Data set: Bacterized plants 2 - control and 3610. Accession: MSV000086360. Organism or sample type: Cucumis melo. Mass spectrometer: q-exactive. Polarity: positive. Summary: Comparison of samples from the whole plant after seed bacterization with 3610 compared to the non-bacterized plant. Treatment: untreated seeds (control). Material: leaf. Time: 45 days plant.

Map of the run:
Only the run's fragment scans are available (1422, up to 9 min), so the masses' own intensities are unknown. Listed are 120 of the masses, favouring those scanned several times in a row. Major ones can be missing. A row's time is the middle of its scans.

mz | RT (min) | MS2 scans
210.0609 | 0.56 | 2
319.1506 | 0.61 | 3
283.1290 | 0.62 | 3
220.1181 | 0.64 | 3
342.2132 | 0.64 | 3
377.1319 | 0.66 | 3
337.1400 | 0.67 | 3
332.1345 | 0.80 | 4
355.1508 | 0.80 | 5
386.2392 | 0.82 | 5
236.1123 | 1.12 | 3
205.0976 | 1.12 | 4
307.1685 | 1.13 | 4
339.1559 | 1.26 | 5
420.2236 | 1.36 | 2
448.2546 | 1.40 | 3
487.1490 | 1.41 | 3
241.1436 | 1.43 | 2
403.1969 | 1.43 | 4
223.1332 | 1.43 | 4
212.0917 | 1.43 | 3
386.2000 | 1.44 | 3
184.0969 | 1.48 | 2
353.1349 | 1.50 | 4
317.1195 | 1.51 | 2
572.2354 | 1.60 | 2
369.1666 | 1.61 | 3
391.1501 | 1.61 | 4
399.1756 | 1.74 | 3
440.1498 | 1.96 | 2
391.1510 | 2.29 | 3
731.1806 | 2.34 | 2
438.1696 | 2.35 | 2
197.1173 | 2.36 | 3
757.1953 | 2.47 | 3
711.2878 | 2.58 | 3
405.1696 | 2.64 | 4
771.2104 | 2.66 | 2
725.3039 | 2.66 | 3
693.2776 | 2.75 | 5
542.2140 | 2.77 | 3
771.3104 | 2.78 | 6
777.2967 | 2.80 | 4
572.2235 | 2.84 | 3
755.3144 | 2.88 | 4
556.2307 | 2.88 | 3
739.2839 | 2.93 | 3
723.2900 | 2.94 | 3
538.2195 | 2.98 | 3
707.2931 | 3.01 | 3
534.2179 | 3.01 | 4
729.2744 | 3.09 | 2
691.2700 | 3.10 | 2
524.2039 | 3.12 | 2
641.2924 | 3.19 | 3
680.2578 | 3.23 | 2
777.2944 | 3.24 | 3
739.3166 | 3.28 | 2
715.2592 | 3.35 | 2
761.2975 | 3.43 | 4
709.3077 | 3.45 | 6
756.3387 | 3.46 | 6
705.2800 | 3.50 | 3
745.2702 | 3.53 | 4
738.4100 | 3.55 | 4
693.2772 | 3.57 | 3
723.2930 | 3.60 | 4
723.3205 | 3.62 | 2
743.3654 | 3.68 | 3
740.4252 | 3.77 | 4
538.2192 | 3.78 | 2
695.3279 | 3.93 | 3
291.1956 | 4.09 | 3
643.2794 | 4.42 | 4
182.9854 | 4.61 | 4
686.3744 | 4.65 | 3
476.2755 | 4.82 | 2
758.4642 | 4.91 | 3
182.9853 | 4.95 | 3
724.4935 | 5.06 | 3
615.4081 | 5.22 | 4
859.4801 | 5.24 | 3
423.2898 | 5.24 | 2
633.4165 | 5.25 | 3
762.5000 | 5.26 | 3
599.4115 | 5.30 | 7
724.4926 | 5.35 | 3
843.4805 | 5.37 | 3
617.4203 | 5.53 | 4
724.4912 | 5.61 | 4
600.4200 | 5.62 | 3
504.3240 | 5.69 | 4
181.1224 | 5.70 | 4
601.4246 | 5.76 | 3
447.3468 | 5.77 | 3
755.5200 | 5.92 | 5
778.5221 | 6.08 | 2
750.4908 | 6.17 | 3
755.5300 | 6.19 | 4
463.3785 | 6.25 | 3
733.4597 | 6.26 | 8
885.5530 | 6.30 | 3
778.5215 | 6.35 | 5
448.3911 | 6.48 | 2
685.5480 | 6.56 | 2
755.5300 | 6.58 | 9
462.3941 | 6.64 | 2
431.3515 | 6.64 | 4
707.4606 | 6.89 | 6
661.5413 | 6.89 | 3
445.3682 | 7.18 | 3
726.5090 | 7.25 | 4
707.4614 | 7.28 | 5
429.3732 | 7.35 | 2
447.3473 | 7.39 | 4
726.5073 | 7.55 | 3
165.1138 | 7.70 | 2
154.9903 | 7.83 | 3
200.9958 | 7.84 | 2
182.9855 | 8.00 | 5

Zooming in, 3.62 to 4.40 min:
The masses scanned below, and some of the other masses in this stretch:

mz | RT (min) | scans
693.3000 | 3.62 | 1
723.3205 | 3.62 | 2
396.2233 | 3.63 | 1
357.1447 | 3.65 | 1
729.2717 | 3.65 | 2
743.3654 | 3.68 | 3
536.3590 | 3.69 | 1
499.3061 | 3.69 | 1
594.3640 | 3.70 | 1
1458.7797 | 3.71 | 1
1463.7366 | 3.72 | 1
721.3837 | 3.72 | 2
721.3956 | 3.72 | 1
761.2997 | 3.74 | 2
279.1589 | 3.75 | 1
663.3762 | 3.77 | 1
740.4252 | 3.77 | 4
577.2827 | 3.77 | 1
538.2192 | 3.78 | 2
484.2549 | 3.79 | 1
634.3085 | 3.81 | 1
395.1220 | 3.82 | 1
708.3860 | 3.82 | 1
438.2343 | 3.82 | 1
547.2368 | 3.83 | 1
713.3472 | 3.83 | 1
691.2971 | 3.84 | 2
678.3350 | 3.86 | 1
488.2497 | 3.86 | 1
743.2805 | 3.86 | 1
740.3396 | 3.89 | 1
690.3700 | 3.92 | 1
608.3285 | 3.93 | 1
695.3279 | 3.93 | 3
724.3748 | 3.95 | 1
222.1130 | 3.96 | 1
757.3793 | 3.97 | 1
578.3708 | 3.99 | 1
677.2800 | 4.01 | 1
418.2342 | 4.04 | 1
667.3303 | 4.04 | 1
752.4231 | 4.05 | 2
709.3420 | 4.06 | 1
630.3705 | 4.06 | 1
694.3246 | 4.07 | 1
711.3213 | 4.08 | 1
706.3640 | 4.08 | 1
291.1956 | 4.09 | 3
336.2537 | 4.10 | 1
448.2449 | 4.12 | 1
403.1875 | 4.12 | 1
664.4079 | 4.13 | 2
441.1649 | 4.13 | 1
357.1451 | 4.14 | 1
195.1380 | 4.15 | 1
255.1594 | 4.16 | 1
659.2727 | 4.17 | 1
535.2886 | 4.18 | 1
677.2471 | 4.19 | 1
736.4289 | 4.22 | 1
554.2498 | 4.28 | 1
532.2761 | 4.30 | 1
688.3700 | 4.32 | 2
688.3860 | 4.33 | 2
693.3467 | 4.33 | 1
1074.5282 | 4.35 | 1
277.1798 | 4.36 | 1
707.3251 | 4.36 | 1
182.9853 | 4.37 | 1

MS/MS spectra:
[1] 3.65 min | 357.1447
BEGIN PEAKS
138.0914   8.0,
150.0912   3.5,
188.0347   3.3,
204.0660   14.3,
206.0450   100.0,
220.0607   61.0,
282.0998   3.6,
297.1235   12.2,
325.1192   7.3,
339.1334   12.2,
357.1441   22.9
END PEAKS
Composition C19H21N2O5+; not identified further.
Peaks:
- 138.0914 C8H12NO+
- 204.0660 C11H10NO3+
- 206.0450 C10H8NO4+
- 220.0607 C11H10NO4+
- 297.1235 C17H17N2O3+
- 325.1192 C18H17N2O4+
- 339.1334 C19H19N2O4+
- 357.1441 C19H21N2O5+ precursor

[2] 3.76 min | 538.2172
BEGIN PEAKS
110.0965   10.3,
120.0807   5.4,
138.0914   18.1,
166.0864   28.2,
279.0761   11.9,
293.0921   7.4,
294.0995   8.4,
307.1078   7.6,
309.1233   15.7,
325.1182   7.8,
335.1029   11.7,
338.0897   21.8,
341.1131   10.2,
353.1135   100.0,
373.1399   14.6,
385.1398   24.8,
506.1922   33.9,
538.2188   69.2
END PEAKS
C28H32N3O8+; most likely C28H31N3O8 as [M+H]+. No structure assigned. Likely class: Tetrapyrroles and derivatives.
Peaks:
- 110.0965 C7H12N+
- 120.0807 C8H10N+
- 138.0914 C8H12NO+
- 166.0864 C9H12NO2+
- 279.0761 C16H11N2O3+
- 293.0921 C17H13N2O3+
- 307.1078 C18H15N2O3+
- 309.1233 C18H17N2O3+
- 325.1182 C18H17N2O4+
- 335.1029 C19H15N2O4+
- 338.0897 C18H14N2O5+•
- 341.1131 C18H17N2O5+
- 353.1135 C19H17N2O5+
- 373.1399 C19H21N2O6+
- 385.1398 C20H21N2O6+
- 506.1922 C27H28N3O7+
- 538.2188 C28H32N3O8+ precursor

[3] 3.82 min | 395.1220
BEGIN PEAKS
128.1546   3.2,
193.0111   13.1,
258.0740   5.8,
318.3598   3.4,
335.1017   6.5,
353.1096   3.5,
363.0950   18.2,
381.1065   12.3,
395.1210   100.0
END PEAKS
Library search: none. Candidate ion formulas, none certain: C14H24N2O9P+, score 0.59; C19H18F3N2O4+, score 0.30; C19H20N2NaO6+, score 0.10. If right, neutral C14H23N2O9P, [M+H]+. If C14H24N2O9P+: assigned product ions: 381.1065 C13H22N2O9P+, 363.0950 C13H20N2O8P+, 353.1096 C12H22N2O8P+, 335.1017 C12H20N2O7P+, 258.0740 C7H17NO7P+, 193.0111 C2H10O8P+. Precursor loses CH4O to 363.0950, C2H4O2 to 335.1017.

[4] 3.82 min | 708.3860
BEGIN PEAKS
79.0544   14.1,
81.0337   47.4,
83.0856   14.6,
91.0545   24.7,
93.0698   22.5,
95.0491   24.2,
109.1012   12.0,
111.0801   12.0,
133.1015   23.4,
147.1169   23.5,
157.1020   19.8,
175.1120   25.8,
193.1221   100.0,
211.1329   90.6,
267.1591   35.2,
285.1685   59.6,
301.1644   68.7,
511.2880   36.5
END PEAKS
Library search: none. Candidate ion formulas, none certain: C37H59NO10P+, score 0.08. Fragments with one fitting formula: 157.1020 C12H13+, 147.1169 C11H15+, 133.1015 C10H13+, 109.1012 C8H13+, 95.0491 C6H7O+, 93.0698 C7H9+, 91.0545 C7H7+, 83.0856 C6H11+, 81.0337 C5H5O+, 79.0544 C6H7+. Commonly read as 91.0545 (benzyl or tropylium), though other structures fit.

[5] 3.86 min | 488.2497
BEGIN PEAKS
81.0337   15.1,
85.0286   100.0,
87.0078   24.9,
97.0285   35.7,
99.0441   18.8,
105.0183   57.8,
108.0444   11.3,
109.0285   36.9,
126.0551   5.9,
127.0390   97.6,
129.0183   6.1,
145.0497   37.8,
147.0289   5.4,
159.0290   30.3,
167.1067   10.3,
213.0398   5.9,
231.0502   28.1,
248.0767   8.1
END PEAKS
C23H38NO10+; most likely C23H34O10 as [M+NH4]+. No structure assigned.
Possible structures for C23H34O10 [M+NH4]+ (probability):
- CC(C)(C)c1cc(OC2OC(COC(=O)CC(=O)O)C(O)C(O)C2O)cc(C(C)(C)C)c1O (in silico), p=0.10
- none of these, p=0.90
Peaks:
- 81.0337 C5H5O+
- 85.0286 C4H5O2+
- 87.0078 C3H3O3+
- 97.0285 C5H5O2+
- 99.0441 C5H7O2+
- 105.0183 C3H5O4+
- 109.0285 C6H5O2+
- 127.0390 C6H7O3+
- 129.0183 C5H5O4+
- 145.0497 C6H9O4+
- 147.0289 C5H7O5+
- 159.0290 C6H7O5+
- 167.1067 C10H15O2+
- 213.0398 C9H9O6+
- 231.0502 C9H11O7+
- 248.0767 C9H14NO7+

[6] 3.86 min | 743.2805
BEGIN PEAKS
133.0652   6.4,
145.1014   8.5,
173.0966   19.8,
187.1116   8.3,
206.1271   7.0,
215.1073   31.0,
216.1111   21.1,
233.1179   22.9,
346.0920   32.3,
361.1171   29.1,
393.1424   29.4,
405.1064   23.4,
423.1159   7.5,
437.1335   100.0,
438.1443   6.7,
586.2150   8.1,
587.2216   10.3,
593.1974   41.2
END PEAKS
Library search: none. Candidate ion formulas, none certain: C40H43N2O12+, score 0.10. Fragments with one fitting formula: 145.1014 C11H13+.

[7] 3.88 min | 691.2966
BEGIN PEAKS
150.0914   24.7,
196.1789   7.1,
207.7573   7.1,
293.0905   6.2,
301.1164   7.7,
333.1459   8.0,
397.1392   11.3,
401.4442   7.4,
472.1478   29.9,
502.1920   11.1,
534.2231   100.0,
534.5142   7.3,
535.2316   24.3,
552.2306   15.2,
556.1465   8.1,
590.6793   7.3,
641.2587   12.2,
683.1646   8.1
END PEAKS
Tentative composition C36H43N4O10+. Another ion of the same compound would help confirm this.
Peaks:
- 150.0914 C9H12NO+
- 333.1459 C17H21N2O5+
- 397.1392 C21H21N2O6+
- 472.1478 C23H24N2O9+•
- 534.2231 C29H32N3O7+
- 641.2587 C35H37N4O8+

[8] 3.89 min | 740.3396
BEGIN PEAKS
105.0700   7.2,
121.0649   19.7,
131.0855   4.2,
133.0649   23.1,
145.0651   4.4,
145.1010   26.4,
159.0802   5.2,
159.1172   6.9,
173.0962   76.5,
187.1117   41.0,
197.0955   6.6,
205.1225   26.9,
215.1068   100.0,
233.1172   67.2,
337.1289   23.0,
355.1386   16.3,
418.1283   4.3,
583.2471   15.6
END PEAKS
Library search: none. Candidate ion formulas, none certain: C38H50N3O12+, score 0.12. Fragments with one fitting formula: 159.1172 C12H15+, 145.1010 C11H13+, 121.0649 C8H9O+, 105.0700 C8H9+.

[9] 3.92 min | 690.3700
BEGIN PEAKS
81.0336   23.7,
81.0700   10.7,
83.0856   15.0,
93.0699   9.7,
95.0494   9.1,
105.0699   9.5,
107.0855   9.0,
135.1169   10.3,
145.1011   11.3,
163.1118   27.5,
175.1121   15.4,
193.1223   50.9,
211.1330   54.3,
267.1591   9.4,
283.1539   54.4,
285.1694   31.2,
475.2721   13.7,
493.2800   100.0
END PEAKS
Tentatively the lipid MGDG 24:5;O4 (C33H52O14, [M+NH4]+).
Peaks:
- 81.0336 C5H5O+
- 81.0700 C6H9+
- 83.0856 C6H11+
- 93.0699 C7H9+
- 95.0494 C6H7O+
- 105.0699 C8H9+
- 107.0855 C8H11+
- 135.1169 C10H15+
- 145.1011 C11H13+
- 163.1118 C11H15O+
- 175.1121 C12H15O+
- 193.1223 C12H17O2+
- 211.1330 C12H19O3+
- 267.1591 C15H23O4+
- 283.1539 C15H23O5+
- 285.1694 C15H25O5+
- 493.2800 C27H41O8+

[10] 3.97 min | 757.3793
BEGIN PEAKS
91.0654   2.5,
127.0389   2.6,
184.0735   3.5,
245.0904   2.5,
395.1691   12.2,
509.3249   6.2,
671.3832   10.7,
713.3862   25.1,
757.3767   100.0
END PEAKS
C39H58NaO13+; most likely C39H58O13 as [M+Na]+. No structure assigned.
Peaks:
- 127.0389 C6H7O3+
- 713.3862 C38H58NaO11+
- 757.3767 C39H58NaO13+ precursor

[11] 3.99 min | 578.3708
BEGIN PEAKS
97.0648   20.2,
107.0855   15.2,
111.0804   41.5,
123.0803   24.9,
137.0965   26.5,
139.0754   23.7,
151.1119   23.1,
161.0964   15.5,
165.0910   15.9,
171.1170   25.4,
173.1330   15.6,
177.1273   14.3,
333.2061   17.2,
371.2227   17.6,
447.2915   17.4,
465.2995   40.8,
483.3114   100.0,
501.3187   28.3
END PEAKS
[M+NH4]+ of C32H48O8. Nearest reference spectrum Cucurbitacin q1, CC(=O)OC(C)(C)C=CC(=O)C(C)(O)C1C(O)CC2(C)C3CC=C4C(CC(O)C(O)C4(C)C)C3(C)C(=O)CC12C; the fit is partial, so an isomer is as likely.
Peaks:
- 97.0648 C6H9O+
- 107.0855 C8H11+
- 111.0804 C7H11O+
- 123.0803 C8H11O+
- 137.0965 C9H13O+
- 139.0754 C8H11O2+
- 151.1119 C10H15O+
- 161.0964 C11H13O+
- 171.1170 C13H15+
- 173.1330 C13H17+
- 333.2061 C20H29O4+
- 447.2915 C30H39O3+
- 465.2995 C30H41O4+
- 483.3114 C30H43O5+

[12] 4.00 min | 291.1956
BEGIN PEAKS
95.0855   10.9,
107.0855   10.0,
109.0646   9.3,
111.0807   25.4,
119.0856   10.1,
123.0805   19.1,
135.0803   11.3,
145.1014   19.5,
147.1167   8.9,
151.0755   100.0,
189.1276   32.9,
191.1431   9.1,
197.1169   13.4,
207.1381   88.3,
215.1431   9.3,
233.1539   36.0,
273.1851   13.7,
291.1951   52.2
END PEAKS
Composition C18H27O3+; not identified further.
Peaks:
- 95.0855 C7H11+
- 107.0855 C8H11+
- 109.0646 C7H9O+
- 111.0807 C7H11O+
- 119.0856 C9H11+
- 123.0805 C8H11O+
- 135.0803 C9H11O+
- 145.1014 C11H13+
- 147.1167 C11H15+
- 151.0755 C9H11O2+
- 189.1276 C13H17O+
- 191.1431 C13H19O+
- 197.1169 C11H17O3+
- 207.1381 C13H19O2+
- 215.1431 C15H19O+
- 233.1539 C15H21O2+
- 273.1851 C18H25O2+
- 291.1951 C18H27O3+ precursor

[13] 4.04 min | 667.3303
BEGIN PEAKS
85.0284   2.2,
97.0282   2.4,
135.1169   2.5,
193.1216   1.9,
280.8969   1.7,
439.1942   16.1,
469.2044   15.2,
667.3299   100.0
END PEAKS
Tentative composition C32H52NaO13+.
Peaks:
- 85.0284 C4H5O2+
- 97.0282 C5H5O2+
- 135.1169 C10H15+
- 193.1216 C12H17O2+
- 439.1942 C20H32NaO9+
- 469.2044 C21H34NaO10+
- 667.3299 C32H52NaO13+ precursor

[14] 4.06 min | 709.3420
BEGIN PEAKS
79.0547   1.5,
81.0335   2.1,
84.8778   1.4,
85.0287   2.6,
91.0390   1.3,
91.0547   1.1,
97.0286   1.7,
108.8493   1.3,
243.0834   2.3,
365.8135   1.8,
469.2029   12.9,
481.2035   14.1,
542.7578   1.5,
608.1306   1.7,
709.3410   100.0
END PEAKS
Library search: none. Candidate ion formulas, none certain: C34H54NaO14+, score 0.43. Fragments with one fitting formula: 97.0286 C5H5O2+, 91.0547 C7H7+, 91.0390 C3H7O3+, 85.0287 C4H5O2+, 81.0335 C5H5O+, 79.0547 C6H7+.

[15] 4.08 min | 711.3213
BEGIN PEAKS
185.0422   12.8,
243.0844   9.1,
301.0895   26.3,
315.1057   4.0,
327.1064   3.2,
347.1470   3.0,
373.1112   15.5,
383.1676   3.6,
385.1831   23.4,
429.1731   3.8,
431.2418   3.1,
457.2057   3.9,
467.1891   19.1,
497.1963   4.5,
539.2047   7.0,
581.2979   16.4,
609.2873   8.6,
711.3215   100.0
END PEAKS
C33H52NaO15+; most likely C33H52O15 as [M+Na]+. No structure assigned. Another ion of the same compound would help confirm this.
Peaks:
- 185.0422 C6H10NaO5+
- 243.0844 C9H16NaO6+
- 301.0895 C11H18NaO8+
- 315.1057 C12H20NaO8+
- 347.1470 C17H24NaO6+
- 373.1112 C14H22NaO10+
- 383.1676 C17H28NaO8+
- 385.1831 C17H30NaO8+
- 429.1731 C18H30NaO10+
- 467.1891 C21H32NaO10+
- 581.2979 C30H45O11+
- 609.2873 C29H46NaO12+
- 711.3215 C33H52NaO15+ precursor

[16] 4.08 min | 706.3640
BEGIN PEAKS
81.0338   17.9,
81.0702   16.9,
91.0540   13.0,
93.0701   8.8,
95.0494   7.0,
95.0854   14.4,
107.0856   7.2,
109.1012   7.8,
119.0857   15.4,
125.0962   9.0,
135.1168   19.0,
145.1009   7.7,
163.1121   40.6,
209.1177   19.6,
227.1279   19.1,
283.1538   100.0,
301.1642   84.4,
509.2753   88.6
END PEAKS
Elutes with scan 15, and the two masses fit one molecule, C33H52O15, as [M+Na]+ there and [M+NH4]+ here. The ion is then C33H56NO15+.
Peaks:
- 81.0338 C5H5O+
- 81.0702 C6H9+
- 91.0540 C7H7+
- 93.0701 C7H9+
- 95.0494 C6H7O+
- 95.0854 C7H11+
- 107.0856 C8H11+
- 109.1012 C8H13+
- 119.0857 C9H11+
- 125.0962 C8H13O+
- 135.1168 C10H15+
- 145.1009 C11H13+
- 163.1121 C11H15O+
- 209.1177 C12H17O3+
- 227.1279 C12H19O4+
- 283.1538 C15H23O5+
- 301.1642 C15H25O6+
- 509.2753 C27H41O9+

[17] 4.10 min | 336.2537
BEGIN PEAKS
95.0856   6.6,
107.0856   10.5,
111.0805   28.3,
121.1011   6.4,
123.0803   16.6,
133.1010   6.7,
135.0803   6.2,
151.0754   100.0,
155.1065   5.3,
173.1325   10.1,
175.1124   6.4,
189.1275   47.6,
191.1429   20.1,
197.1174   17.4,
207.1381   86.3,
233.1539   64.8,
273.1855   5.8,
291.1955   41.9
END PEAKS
Composition C20H34NO3+; not identified further.
Peaks:
- 95.0856 C7H11+
- 107.0856 C8H11+
- 111.0805 C7H11O+
- 121.1011 C9H13+
- 123.0803 C8H11O+
- 133.1010 C10H13+
- 135.0803 C9H11O+
- 151.0754 C9H11O2+
- 155.1065 C9H15O2+
- 173.1325 C13H17+
- 175.1124 C12H15O+
- 189.1275 C13H17O+
- 191.1429 C13H19O+
- 197.1174 C11H17O3+
- 207.1381 C13H19O2+
- 233.1539 C15H21O2+
- 273.1855 C18H25O2+
- 291.1955 C18H27O3+

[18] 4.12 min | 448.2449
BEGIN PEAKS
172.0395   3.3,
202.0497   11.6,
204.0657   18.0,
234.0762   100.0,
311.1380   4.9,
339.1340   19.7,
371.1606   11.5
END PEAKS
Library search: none. Candidate ion formulas, none certain: C23H34N3O6+, score 0.36.

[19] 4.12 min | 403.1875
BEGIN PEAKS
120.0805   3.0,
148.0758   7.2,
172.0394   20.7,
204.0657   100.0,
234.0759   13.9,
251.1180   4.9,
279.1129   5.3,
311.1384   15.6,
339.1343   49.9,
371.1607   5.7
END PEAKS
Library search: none. Candidate ion formulas, none certain: C21H27N2O6+, score 0.26.

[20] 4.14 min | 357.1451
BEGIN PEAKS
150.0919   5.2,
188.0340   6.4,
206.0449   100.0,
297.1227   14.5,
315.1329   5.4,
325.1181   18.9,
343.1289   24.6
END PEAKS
Ion C19H21N2O5+; neutral C19H20N2O5, RDBE 11; structure open.
Peaks:
- 150.0919 C9H12NO+
- 188.0340 C10H6NO3+
- 206.0449 C10H8NO4+
- 297.1227 C17H17N2O3+
- 315.1329 C17H19N2O4+
- 325.1181 C18H17N2O4+
- 343.1289 C18H19N2O5+

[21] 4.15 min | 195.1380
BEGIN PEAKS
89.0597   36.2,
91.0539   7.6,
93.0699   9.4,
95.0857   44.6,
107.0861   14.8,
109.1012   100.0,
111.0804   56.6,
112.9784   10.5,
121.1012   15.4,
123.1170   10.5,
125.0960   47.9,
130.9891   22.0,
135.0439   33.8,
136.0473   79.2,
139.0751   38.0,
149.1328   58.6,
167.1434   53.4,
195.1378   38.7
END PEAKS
Composition C12H19O2+; not identified further.
Peaks:
- 91.0539 C7H7+
- 93.0699 C7H9+
- 95.0857 C7H11+
- 107.0861 C8H11+
- 109.1012 C8H13+
- 111.0804 C7H11O+
- 121.1012 C9H13+
- 123.1170 C9H15+
- 125.0960 C8H13O+
- 139.0751 C8H11O2+
- 149.1328 C11H17+
- 167.1434 C11H19O+
- 195.1378 C12H19O2+ precursor

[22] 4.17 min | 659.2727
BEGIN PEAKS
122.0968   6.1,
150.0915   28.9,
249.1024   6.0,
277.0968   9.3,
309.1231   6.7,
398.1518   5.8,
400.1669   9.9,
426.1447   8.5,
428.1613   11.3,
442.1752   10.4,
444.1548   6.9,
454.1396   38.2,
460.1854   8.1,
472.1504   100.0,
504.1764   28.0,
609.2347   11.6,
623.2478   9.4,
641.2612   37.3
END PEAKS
C35H39N4O9+; most likely C35H38N4O9 as [M+H]+. No structure assigned. Likely class: Tetrapyrroles and derivatives.
Peaks:
- 122.0968 C8H12N+
- 150.0915 C9H12NO+
- 249.1024 C16H13N2O+
- 277.0968 C17H13N2O2+
- 309.1231 C18H17N2O3+
- 400.1669 C24H22N3O3+
- 426.1447 C25H20N3O4+
- 428.1613 C25H22N3O4+
- 442.1752 C26H24N3O4+
- 444.1548 C25H22N3O5+
- 454.1396 C26H20N3O5+
- 460.1854 C26H26N3O5+
- 472.1504 C26H22N3O6+
- 504.1764 C27H26N3O7+
- 609.2347 C34H33N4O7+
- 623.2478 C35H35N4O7+
- 641.2612 C35H37N4O8+

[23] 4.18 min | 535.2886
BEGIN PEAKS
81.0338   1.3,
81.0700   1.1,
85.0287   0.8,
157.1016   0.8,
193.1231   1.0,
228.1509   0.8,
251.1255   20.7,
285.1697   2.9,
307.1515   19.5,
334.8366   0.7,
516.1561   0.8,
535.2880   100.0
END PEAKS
C27H44NaO9+; most likely C27H44O9 as [M+Na]+. No structure assigned.
Peaks:
- 81.0338 C5H5O+
- 81.0700 C6H9+
- 85.0287 C4H5O2+
- 193.1231 C12H17O2+
- 251.1255 C12H20NaO4+
- 285.1697 C15H25O5+
- 307.1515 C15H24NaO5+
- 535.2880 C27H44NaO9+ precursor

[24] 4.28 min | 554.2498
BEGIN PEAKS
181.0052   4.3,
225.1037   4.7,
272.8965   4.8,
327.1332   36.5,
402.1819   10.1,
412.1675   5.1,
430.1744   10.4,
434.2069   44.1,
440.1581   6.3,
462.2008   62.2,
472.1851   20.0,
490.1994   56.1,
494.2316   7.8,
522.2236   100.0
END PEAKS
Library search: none. Candidate ion formulas, none certain: C29H36N3O8+, score 0.11. Precursor loses CH4O to 522.2236.

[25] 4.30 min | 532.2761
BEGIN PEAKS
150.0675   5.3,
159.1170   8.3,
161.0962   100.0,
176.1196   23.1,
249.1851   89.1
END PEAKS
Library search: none. Candidate ion formulas, none certain: C25H42NO11+, score 0.86. If right, neutral C25H38O11, [M+NH4]+. If C25H42NO11+: assigned ions: 249.1851 C16H25O2+, 161.0962 C11H13O+, 159.1170 C12H15+.

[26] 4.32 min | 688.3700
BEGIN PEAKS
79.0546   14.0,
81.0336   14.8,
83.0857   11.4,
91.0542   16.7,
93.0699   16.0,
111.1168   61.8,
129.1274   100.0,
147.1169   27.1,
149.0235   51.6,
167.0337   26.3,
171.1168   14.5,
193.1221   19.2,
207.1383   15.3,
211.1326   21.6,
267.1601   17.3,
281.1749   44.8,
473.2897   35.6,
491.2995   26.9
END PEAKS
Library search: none. Candidate ion formulas, none certain: C37H54NO11+, score 0.57. If right, neutral C37H50O11, [M+NH4]+. If C37H54NO11+: assigned ions: 491.2995 C28H43O7+, 473.2897 C28H41O6+, 281.1749 C16H25O4+, 267.1601 C15H23O4+, 211.1326 C12H19O3+, 207.1383 C13H19O2+, 193.1221 C12H17O2+, 171.1168 C13H15+, 167.0337 C8H7O4+, 149.0235 C8H5O3+, 147.1169 C11H15+, 129.1274 C8H17O+, 111.1168 C8H15+, 93.0699 C7H9+, 91.0542 C7H7+, 83.0857 C6H11+, 81.0336 C5H5O+, 79.0546 C6H7+.

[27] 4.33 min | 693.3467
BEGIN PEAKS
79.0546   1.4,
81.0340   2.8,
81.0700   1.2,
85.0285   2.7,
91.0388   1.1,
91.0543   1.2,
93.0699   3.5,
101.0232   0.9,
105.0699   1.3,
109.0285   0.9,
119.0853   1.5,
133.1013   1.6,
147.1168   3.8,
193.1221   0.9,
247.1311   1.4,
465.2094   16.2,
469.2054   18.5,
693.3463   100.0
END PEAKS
Tentative composition C34H54NaO13+.
Peaks:
- 79.0546 C6H7+
- 81.0340 C5H5O+
- 81.0700 C6H9+
- 85.0285 C4H5O2+
- 91.0388 C3H7O3+
- 91.0543 C7H7+
- 93.0699 C7H9+
- 101.0232 C4H5O3+
- 105.0699 C8H9+
- 109.0285 C6H5O2+
- 119.0853 C9H11+
- 133.1013 C10H13+
- 147.1168 C11H15+
- 193.1221 C12H17O2+
- 247.1311 C13H20NaO3+
- 465.2094 C22H34NaO9+
- 693.3463 C34H54NaO13+ precursor

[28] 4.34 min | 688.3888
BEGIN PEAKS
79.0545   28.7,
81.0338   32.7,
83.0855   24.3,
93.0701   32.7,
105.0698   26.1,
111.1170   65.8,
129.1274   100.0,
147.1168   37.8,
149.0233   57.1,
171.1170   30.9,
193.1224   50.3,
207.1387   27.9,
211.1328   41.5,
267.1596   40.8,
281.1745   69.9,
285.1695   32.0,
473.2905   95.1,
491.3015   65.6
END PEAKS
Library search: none. Formula: undetermined. Fragments with one fitting formula: 171.1170 C13H15+, 147.1168 C11H15+, 129.1274 C8H17O+, 111.1170 C8H15+, 105.0698 C8H9+, 93.0701 C7H9+, 83.0855 C6H11+, 81.0338 C5H5O+, 79.0545 C6H7+.

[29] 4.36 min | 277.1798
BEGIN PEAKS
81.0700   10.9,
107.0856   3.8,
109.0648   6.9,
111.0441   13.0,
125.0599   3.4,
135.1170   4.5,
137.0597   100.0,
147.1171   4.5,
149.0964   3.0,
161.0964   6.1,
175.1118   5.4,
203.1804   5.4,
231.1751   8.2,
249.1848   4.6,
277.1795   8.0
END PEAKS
Composition C17H25O3+; not identified further.
Peaks:
- 81.0700 C6H9+
- 109.0648 C7H9O+
- 111.0441 C6H7O2+
- 135.1170 C10H15+
- 137.0597 C8H9O2+
- 147.1171 C11H15+
- 161.0964 C11H13O+
- 175.1118 C12H15O+
- 203.1804 C15H23+
- 231.1751 C16H23O+
- 249.1848 C16H25O2+
- 277.1795 C17H25O3+ precursor

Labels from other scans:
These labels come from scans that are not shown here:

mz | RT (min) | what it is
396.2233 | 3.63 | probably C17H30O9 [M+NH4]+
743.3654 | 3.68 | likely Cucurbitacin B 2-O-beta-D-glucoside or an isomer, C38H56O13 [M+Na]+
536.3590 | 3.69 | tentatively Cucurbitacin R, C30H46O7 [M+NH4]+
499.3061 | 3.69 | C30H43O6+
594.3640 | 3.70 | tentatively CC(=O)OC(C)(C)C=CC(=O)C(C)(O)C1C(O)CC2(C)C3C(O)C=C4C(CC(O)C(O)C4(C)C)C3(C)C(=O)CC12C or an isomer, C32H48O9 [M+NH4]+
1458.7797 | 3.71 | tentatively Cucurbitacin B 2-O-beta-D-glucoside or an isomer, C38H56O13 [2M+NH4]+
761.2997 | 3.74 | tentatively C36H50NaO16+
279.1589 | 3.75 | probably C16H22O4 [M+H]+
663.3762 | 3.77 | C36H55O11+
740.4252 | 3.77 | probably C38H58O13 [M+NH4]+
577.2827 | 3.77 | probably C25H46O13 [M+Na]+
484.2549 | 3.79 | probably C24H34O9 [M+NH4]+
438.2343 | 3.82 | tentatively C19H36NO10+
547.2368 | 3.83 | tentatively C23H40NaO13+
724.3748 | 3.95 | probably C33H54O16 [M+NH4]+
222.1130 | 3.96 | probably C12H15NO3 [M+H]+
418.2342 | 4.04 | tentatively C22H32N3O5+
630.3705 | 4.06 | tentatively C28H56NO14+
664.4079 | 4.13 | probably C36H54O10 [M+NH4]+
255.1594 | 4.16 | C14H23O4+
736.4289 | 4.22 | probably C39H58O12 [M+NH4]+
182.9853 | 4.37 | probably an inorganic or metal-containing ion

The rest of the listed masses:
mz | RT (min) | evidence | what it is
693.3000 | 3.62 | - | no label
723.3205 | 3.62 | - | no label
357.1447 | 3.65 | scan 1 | C19H21N2O5+
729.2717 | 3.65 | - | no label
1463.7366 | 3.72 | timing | probably [2M+Na]+ of the molecule that gives 743.3654 (likely Cucurbitacin B 2-O-beta-D-glucoside or an isomer)
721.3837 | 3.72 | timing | probably [M+H]+ of the molecule that gives 743.3654 (likely Cucurbitacin B 2-O-beta-D-glucoside or an isomer)
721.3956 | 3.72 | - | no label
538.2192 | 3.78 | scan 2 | probably C28H31N3O8 [M+H]+
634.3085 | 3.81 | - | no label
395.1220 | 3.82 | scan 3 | no label
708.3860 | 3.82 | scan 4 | no label
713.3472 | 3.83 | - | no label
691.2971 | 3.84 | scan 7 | tentatively C36H43N4O10+
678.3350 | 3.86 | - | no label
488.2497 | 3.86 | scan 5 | probably C23H34O10 [M+NH4]+
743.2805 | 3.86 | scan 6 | no label
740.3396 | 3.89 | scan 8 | no label
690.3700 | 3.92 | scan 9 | tentatively MGDG 24:5;O4, C33H52O14 [M+NH4]+
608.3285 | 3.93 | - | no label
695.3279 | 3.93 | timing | probably [M+Na]+ of the molecule that gives 690.3700 (tentatively MGDG 24:5;O4)
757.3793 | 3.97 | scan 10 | probably C39H58O13 [M+Na]+
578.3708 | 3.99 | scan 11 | tentatively Cucurbitacin q1 or an isomer, C32H48O8 [M+NH4]+
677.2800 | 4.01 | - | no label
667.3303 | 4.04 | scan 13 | tentatively C32H52NaO13+
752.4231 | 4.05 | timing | probably [M+NH4]+ of the molecule that gives 757.3793 (C39H58O13)
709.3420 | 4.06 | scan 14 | no label
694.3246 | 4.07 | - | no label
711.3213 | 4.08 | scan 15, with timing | probably [M+Na]+ of the molecule that gives 706.3640 (C33H52O15)
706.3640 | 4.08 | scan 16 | probably C33H52O15 [M+NH4]+
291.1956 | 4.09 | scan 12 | C18H27O3+
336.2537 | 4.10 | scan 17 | C20H34NO3+
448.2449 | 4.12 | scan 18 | no label
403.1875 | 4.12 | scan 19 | no label
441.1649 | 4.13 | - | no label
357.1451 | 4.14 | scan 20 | C19H21N2O5+
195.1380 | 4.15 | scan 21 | C12H19O2+
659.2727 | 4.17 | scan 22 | probably C35H38N4O9 [M+H]+
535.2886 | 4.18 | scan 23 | probably C27H44O9 [M+Na]+
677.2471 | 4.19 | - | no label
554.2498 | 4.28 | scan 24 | no label
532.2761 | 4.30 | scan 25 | no label
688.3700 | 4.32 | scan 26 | no label
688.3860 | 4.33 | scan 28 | no label
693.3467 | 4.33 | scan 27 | tentatively C34H54NaO13+
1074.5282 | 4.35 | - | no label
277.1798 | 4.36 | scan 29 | C17H25O3+
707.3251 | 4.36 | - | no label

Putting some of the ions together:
- At 3.68 min, 3 masses probably come from one molecule, likely Cucurbitacin B 2-O-beta-D-glucoside or an isomer (C38H56O13): 743.3654 [M+Na]+, 721.3837 [M+H]+ and 1463.7366 [2M+Na]+.
- At 3.92 min, 2 masses probably come from one molecule, tentatively MGDG 24:5;O4 (C33H52O14): 690.3700 [M+NH4]+ and 695.3279 [M+Na]+.
- At 3.97 min, 2 masses probably come from one molecule, C39H58O13: 757.3793 [M+Na]+ and 752.4231 [M+NH4]+.
- At 4.08 min, 2 masses probably come from one molecule, C33H52O15: 706.3640 [M+NH4]+ and 711.3213 [M+Na]+.